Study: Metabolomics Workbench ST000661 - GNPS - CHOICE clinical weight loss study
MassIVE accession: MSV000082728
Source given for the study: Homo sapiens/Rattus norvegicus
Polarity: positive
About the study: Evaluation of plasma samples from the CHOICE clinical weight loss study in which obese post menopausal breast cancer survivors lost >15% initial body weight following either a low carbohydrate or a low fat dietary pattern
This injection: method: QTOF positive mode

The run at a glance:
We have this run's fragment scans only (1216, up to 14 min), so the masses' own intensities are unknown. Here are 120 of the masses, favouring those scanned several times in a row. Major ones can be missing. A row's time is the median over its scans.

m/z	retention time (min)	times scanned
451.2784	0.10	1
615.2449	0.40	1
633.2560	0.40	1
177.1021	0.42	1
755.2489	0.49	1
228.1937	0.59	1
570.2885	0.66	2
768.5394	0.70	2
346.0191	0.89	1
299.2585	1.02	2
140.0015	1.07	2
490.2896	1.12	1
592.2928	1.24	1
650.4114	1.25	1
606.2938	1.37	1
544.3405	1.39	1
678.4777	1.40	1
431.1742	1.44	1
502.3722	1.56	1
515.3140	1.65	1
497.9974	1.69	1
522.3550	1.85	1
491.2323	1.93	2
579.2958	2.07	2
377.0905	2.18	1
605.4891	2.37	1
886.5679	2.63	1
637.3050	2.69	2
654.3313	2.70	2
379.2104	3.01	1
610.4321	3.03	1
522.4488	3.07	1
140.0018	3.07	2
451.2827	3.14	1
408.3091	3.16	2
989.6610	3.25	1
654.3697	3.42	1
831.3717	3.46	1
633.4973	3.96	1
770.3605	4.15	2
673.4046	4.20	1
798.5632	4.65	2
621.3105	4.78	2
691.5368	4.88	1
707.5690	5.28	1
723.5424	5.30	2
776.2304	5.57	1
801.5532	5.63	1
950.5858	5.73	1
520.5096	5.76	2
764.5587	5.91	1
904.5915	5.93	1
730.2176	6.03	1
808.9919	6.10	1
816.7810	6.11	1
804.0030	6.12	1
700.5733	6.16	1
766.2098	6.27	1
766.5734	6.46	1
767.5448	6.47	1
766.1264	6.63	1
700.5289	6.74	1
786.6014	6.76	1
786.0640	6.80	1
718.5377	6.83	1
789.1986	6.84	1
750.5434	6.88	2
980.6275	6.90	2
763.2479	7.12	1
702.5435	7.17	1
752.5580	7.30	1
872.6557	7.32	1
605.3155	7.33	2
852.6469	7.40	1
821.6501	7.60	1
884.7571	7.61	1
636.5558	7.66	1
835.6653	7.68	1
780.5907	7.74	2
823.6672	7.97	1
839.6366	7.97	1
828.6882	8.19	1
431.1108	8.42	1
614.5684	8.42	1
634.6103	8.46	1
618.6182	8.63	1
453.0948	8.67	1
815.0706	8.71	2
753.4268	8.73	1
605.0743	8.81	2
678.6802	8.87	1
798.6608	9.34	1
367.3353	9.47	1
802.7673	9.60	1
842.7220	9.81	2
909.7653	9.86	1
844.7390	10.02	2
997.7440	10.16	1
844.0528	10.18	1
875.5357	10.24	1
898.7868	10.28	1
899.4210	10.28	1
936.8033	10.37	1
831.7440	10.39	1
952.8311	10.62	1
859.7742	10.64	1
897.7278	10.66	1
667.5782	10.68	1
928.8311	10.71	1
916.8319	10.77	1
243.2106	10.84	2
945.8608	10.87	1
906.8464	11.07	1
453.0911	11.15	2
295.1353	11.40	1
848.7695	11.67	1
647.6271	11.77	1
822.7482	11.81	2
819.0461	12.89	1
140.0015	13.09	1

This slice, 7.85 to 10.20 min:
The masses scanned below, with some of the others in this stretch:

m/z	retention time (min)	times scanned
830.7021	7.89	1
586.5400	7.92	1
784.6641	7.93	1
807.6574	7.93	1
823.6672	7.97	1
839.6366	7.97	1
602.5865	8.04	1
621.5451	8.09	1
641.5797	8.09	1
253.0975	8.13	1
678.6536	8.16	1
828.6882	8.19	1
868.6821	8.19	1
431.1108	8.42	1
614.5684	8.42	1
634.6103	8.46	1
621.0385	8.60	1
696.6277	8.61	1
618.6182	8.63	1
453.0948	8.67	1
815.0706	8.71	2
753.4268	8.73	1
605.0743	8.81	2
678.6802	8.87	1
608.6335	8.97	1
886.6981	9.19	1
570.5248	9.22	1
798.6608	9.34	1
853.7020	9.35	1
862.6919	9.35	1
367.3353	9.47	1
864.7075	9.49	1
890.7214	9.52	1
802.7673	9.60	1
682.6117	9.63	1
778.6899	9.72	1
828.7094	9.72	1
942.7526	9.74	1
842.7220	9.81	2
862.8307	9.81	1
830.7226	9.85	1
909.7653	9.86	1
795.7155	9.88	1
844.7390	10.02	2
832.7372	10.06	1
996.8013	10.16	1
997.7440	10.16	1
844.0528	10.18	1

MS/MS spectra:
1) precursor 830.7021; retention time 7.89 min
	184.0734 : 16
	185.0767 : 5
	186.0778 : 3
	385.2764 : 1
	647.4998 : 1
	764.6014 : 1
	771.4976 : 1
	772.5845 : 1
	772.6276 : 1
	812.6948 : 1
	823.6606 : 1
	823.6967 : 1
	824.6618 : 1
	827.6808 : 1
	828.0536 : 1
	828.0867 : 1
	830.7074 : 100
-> Lipid: PC O-40:1 (C48H96NO7P, [M+H]+). Only the total of carbons and double bonds is known.
Peak assignments: m/z 184.0734 C5H15NO4P+ | m/z 647.4998 C36H72O7P+ | m/z 812.6948 C48H95NO6P+ | m/z 830.7074 precursor

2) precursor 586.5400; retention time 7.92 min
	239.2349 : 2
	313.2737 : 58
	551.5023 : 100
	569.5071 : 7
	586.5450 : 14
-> The fragments point to diacylglycerol: DG 16:0_16:0, C35H68O5, [M+NH4]+. Branching and the place of the chain on the backbone are not determined.
Peak assignments: m/z 313.2737 C19H37O3+ | m/z 551.5023 C35H67O4+ | m/z 586.5450 precursor

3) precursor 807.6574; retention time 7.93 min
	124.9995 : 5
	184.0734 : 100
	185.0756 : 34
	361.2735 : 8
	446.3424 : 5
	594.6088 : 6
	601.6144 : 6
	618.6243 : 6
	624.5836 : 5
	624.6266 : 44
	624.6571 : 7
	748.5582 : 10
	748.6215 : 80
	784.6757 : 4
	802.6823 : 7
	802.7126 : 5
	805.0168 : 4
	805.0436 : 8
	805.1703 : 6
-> Ion C44H92N2O8P+, likely [M+NH4]+ of C44H88NO8P; structure open. Estimated probability 1.00. Likely class: Glycerophospholipids.
Peak assignments: m/z 124.9995 C2H6O4P+ | m/z 184.0734 C5H15NO4P+ | m/z 361.2735 C23H37O3+ | m/z 446.3424 C24H49NO4P+ | m/z 748.6215 C42H87NO7P+

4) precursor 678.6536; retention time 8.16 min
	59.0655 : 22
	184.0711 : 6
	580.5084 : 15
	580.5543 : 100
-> Likely inorganic or metal-containing ion. Estimated probability 0.65.

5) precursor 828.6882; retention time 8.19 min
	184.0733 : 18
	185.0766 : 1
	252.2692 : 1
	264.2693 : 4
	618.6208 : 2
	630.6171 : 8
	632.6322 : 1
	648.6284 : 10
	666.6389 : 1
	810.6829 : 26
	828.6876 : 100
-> HexCer 42:1;O3, C48H93NO9, [M+H]+ (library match). (hexosylceramide).
Peak assignments: m/z 252.2692 C17H34N+ | m/z 264.2693 C18H34N+ | m/z 630.6171 C42H80NO2+ | m/z 810.6829 C48H92NO8+ | m/z 828.6876 precursor

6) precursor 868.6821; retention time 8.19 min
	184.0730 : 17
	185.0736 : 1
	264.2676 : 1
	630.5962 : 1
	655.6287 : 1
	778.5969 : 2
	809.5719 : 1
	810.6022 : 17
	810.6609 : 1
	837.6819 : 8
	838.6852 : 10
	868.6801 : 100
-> Ion formula probably C48H96NNaO8P+. Estimated probability 0.59.
Peak assignments: m/z 264.2676 C16H35NNa+ | m/z 810.6022 C44H86NNaO8P+ | m/z 868.6801 precursor

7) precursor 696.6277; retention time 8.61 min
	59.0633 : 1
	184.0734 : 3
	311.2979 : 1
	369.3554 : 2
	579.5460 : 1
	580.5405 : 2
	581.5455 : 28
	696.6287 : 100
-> The ion is C44H83NNaO3+. Another ion of the same compound would help confirm this.

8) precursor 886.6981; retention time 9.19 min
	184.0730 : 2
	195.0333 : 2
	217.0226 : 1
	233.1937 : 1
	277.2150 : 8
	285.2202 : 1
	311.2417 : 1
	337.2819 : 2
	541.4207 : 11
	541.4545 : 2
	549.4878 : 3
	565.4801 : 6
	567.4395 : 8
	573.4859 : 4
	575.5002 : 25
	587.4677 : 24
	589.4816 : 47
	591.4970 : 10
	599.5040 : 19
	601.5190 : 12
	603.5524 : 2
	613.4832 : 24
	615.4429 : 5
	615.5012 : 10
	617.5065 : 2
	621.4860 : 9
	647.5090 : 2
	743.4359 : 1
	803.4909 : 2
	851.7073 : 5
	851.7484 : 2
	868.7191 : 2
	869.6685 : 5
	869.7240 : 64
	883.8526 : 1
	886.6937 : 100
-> Ion formula probably C57H92NO6+. Estimated probability 0.62.
Peak assignments: m/z 549.4878 C35H65O4+ | m/z 565.4801 C42H61+ | m/z 567.4395 C37H59O4+ | m/z 573.4859 C37H65O4+ | m/z 587.4677 C37H63O5+ | m/z 589.4816 C37H65O5+ | m/z 599.5040 C39H67O4+ | m/z 601.5190 C39H69O4+ | m/z 613.4832 C39H65O5+ | m/z 615.4429 C41H59O4+ | m/z 615.5012 C39H67O5+ | m/z 621.4860 C41H65O4+ | m/z 869.6685 C57H89O6+ | m/z 886.6937 precursor

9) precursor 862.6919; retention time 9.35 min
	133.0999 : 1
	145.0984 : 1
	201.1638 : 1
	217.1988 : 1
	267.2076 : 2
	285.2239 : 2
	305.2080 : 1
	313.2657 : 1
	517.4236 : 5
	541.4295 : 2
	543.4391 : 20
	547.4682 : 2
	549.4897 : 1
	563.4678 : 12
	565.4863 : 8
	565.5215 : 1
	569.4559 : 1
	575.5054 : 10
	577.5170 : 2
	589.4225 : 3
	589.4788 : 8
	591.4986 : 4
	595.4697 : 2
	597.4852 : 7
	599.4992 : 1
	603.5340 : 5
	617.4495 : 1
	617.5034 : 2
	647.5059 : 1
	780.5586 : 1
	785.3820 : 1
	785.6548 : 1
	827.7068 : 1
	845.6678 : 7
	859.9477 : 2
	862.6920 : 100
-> The ion is C55H92NO6+. Estimated probability 0.94.
Peak assignments: m/z 201.1638 C15H21+ | m/z 517.4236 C33H57O4+ | m/z 541.4295 C38H55NO+• | m/z 543.4391 C35H59O4+ | m/z 549.4897 C35H65O4+ | m/z 563.4678 C35H63O5+ | m/z 565.5215 C36H69O4+ | m/z 569.4559 C37H61O4+ | m/z 575.5054 C37H67O4+ | m/z 591.4986 C37H67O5+ | m/z 603.5340 C39H71O4+ | m/z 647.5059 C43H67O4+ | m/z 845.6678 C55H89O6+ | m/z 862.6920 precursor

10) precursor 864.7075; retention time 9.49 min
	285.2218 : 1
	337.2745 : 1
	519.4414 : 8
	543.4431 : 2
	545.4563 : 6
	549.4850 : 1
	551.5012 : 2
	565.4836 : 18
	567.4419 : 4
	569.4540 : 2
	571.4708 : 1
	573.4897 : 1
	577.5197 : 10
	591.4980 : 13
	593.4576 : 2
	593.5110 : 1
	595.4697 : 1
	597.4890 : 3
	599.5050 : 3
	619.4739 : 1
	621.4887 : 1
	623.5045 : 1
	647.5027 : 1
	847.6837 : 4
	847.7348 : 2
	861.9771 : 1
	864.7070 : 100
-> Ion C55H94NO6+, likely [M+NH4]+ of C55H90O6; structure open. Estimated probability 0.98. Likely class: Glycerolipids.
Peak assignments: m/z 337.2745 C21H37O3+ | m/z 519.4414 C33H59O4+ | m/z 543.4431 C35H59O4+ | m/z 545.4563 C35H61O4+ | m/z 565.4836 C35H65O5+ | m/z 567.4419 C37H59O4+ | m/z 571.4708 C37H63O4+ | m/z 573.4897 C37H65O4+ | m/z 577.5197 C37H69O4+ | m/z 591.4980 C37H67O5+ | m/z 593.4576 C39H61O4+ | m/z 597.4890 C39H65O4+ | m/z 599.5050 C39H67O4+ | m/z 619.4739 C41H63O4+ | m/z 621.4887 C41H65O4+ | m/z 647.5027 C43H67O4+ | m/z 847.6837 C55H91O6+ | m/z 864.7070 precursor

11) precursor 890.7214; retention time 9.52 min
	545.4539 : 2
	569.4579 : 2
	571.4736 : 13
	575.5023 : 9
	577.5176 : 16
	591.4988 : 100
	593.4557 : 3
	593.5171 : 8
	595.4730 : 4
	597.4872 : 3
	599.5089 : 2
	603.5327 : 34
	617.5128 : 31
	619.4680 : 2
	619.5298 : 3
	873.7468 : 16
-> Ion formula probably C57H96NO6+.
Peak assignments: m/z 571.4736 C37H63O4+ | m/z 575.5023 C37H67O4+ | m/z 577.5176 C37H69O4+ | m/z 591.4988 C37H67O5+ | m/z 593.5171 C37H69O5+ | m/z 595.4730 C39H63O4+ | m/z 617.5128 C39H69O5+

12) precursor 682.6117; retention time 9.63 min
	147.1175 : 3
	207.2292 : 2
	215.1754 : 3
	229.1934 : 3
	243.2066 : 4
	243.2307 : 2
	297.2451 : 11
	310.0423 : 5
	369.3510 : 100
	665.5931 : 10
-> Lipid CE 18:2;O (C45H76O3, [M+NH4]+); chains and positions are not fixed. Estimated probability 0.97.
Peak assignments: m/z 297.2451 C21H31N+• | m/z 369.3510 C27H45+

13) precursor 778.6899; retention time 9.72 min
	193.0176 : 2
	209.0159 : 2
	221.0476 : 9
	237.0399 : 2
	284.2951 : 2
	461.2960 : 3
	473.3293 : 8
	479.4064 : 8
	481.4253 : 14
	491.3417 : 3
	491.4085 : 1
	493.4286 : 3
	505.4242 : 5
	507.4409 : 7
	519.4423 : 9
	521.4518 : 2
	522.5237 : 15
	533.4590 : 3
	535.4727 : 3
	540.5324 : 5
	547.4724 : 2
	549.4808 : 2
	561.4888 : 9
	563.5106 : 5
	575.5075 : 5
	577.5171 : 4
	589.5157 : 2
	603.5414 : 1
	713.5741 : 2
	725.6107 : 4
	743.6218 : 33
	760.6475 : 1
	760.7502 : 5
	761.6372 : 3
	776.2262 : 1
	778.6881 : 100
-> Precursor ion composition C48H92NO6+; no structure assigned.
Peak assignments: m/z 284.2951 C18H38NO+ | m/z 481.4253 C30H57O4+ | m/z 491.4085 C31H55O4+ | m/z 493.4286 C31H57O4+ | m/z 505.4242 C32H57O4+ | m/z 507.4409 C32H59O4+ | m/z 519.4423 C33H59O4+ | m/z 522.5237 C34H68NO2+ | m/z 533.4590 C34H61O4+ | m/z 535.4727 C34H63O4+ | m/z 547.4724 C35H63O4+ | m/z 561.4888 C36H65O4+ | m/z 575.5075 C37H67O4+ | m/z 778.6881 precursor

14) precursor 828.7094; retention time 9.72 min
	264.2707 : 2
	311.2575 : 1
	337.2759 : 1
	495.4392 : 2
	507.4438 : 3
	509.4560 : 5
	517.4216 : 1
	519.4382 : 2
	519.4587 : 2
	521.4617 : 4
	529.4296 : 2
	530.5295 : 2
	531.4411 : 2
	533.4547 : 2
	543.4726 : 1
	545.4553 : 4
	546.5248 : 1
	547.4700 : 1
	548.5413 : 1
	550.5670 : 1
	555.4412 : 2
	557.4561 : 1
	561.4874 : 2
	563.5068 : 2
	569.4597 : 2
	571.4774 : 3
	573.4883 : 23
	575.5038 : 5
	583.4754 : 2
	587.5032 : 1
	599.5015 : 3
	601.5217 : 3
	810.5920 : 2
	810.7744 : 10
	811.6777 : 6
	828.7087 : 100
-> Ion formula probably C52H94NO6+.
Peak assignments: m/z 311.2575 C19H35O3+ | m/z 337.2759 C21H37O3+ | m/z 495.4392 C31H59O4+ | m/z 507.4438 C32H59O4+ | m/z 509.4560 C32H61O4+ | m/z 521.4617 C36H59NO+• | m/z 530.5295 C36H68NO+ | m/z 531.4411 C34H59O4+ | m/z 545.4553 C35H61O4+ | m/z 546.5248 C36H68NO2+ | m/z 548.5413 C36H70NO2+ | m/z 555.4412 C36H59O4+ | m/z 557.4561 C36H61O4+ | m/z 561.4874 C36H65O4+ | m/z 569.4597 C37H61O4+ | m/z 573.4883 C37H65O4+ | m/z 575.5038 C37H67O4+ | m/z 583.4754 C38H63O4+ | m/z 587.5032 C38H67O4+ | m/z 599.5015 C39H67O4+ | m/z 601.5217 C39H69O4+ | m/z 828.7087 precursor

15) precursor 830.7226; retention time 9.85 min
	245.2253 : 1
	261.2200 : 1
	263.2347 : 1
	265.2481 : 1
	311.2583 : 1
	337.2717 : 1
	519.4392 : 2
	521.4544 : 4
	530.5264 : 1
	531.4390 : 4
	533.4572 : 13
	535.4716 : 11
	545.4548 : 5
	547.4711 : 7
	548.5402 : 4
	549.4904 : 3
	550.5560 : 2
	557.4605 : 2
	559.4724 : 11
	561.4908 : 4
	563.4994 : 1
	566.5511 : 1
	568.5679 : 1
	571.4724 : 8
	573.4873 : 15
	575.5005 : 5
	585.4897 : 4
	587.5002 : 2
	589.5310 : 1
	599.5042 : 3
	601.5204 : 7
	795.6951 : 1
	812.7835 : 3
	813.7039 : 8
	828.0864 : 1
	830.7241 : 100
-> The ion is C52H96NO6+. Estimated probability 0.99. Likely class: Glycerolipids.
Peak assignments: m/z 311.2583 C19H35O3+ | m/z 519.4392 C33H59O4+ | m/z 533.4572 C34H61O4+ | m/z 535.4716 C34H63O4+ | m/z 545.4548 C35H61O4+ | m/z 547.4711 C35H63O4+ | m/z 548.5402 C36H70NO2+ | m/z 549.4904 C35H65O4+ | m/z 550.5560 C36H72NO2+ | m/z 557.4605 C36H61O4+ | m/z 559.4724 C36H63O4+ | m/z 561.4908 C36H65O4+ | m/z 566.5511 C36H72NO3+ | m/z 568.5679 C36H74NO3+ | m/z 571.4724 C37H63O4+ | m/z 573.4873 C37H65O4+ | m/z 585.4897 C38H65O4+ | m/z 599.5042 C39H67O4+ | m/z 601.5204 C39H69O4+ | m/z 830.7241 precursor

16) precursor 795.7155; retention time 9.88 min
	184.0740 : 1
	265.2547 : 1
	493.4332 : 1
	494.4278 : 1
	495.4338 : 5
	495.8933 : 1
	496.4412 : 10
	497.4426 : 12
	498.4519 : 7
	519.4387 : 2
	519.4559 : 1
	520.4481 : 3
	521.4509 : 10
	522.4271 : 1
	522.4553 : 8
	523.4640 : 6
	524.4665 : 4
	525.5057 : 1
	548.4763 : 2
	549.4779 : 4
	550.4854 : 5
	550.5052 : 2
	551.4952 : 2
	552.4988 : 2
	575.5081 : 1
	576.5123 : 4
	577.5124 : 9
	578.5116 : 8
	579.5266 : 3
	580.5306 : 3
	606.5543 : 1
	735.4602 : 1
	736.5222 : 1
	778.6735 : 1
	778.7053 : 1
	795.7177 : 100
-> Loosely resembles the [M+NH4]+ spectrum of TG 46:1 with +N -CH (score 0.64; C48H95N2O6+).

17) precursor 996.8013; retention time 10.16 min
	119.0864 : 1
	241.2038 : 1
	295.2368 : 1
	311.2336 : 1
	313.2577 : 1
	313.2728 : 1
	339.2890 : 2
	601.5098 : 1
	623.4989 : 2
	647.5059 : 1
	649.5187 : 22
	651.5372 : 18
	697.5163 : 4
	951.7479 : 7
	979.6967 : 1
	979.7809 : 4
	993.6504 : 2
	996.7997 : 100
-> [M+NH4]+ of TG 62:12, C65H102O6 (rule-based lipid annotation).
Peak assignments: m/z 339.2890 C21H39O3+ | m/z 649.5187 C43H69O4+ | m/z 651.5372 C43H71O4+ | m/z 951.7479 C63H99O6+ | m/z 979.7809 C65H103O6+ | m/z 996.7997 precursor

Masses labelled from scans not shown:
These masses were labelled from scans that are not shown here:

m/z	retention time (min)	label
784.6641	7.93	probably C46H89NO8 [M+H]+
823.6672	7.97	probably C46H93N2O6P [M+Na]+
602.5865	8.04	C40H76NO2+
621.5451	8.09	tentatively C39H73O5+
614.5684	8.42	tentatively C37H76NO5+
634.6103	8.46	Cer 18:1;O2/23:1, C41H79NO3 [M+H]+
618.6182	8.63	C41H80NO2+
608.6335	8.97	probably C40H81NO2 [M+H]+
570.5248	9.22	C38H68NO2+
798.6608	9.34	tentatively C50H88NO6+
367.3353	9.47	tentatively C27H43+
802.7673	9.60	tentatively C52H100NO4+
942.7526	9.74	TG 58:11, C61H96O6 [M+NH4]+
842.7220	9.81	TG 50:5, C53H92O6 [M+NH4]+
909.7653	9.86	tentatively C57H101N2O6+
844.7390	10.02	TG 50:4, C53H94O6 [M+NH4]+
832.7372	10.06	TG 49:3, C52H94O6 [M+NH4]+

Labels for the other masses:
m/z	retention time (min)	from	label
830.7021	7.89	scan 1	PC O-40:1, C48H96NO7P [M+H]+
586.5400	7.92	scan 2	DG 16:0_16:0, C35H68O5 [M+NH4]+
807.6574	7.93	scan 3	probably C44H88NO8P [M+NH4]+
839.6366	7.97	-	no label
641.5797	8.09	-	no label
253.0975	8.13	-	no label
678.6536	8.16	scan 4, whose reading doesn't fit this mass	no label
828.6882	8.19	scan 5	putatively HexCer 42:1;O3, C48H93NO9 [M+H]+
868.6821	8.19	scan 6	tentatively C48H96NNaO8P+
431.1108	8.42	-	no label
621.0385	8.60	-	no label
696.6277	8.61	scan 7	probably C44H83NNaO3+
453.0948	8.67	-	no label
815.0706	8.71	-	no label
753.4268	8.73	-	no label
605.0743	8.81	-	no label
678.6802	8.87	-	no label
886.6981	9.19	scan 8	tentatively C57H92NO6+
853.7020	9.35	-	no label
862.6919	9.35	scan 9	C55H92NO6+
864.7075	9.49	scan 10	probably C55H90O6 [M+NH4]+
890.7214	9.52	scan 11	tentatively C57H96NO6+
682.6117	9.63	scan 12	CE 18:2;O, C45H76O3 [M+NH4]+
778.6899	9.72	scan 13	C48H92NO6+
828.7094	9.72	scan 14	tentatively C52H94NO6+
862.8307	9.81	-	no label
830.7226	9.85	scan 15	C52H96NO6+
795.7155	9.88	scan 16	no label
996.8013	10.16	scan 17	TG 62:12, C65H102O6 [M+NH4]+
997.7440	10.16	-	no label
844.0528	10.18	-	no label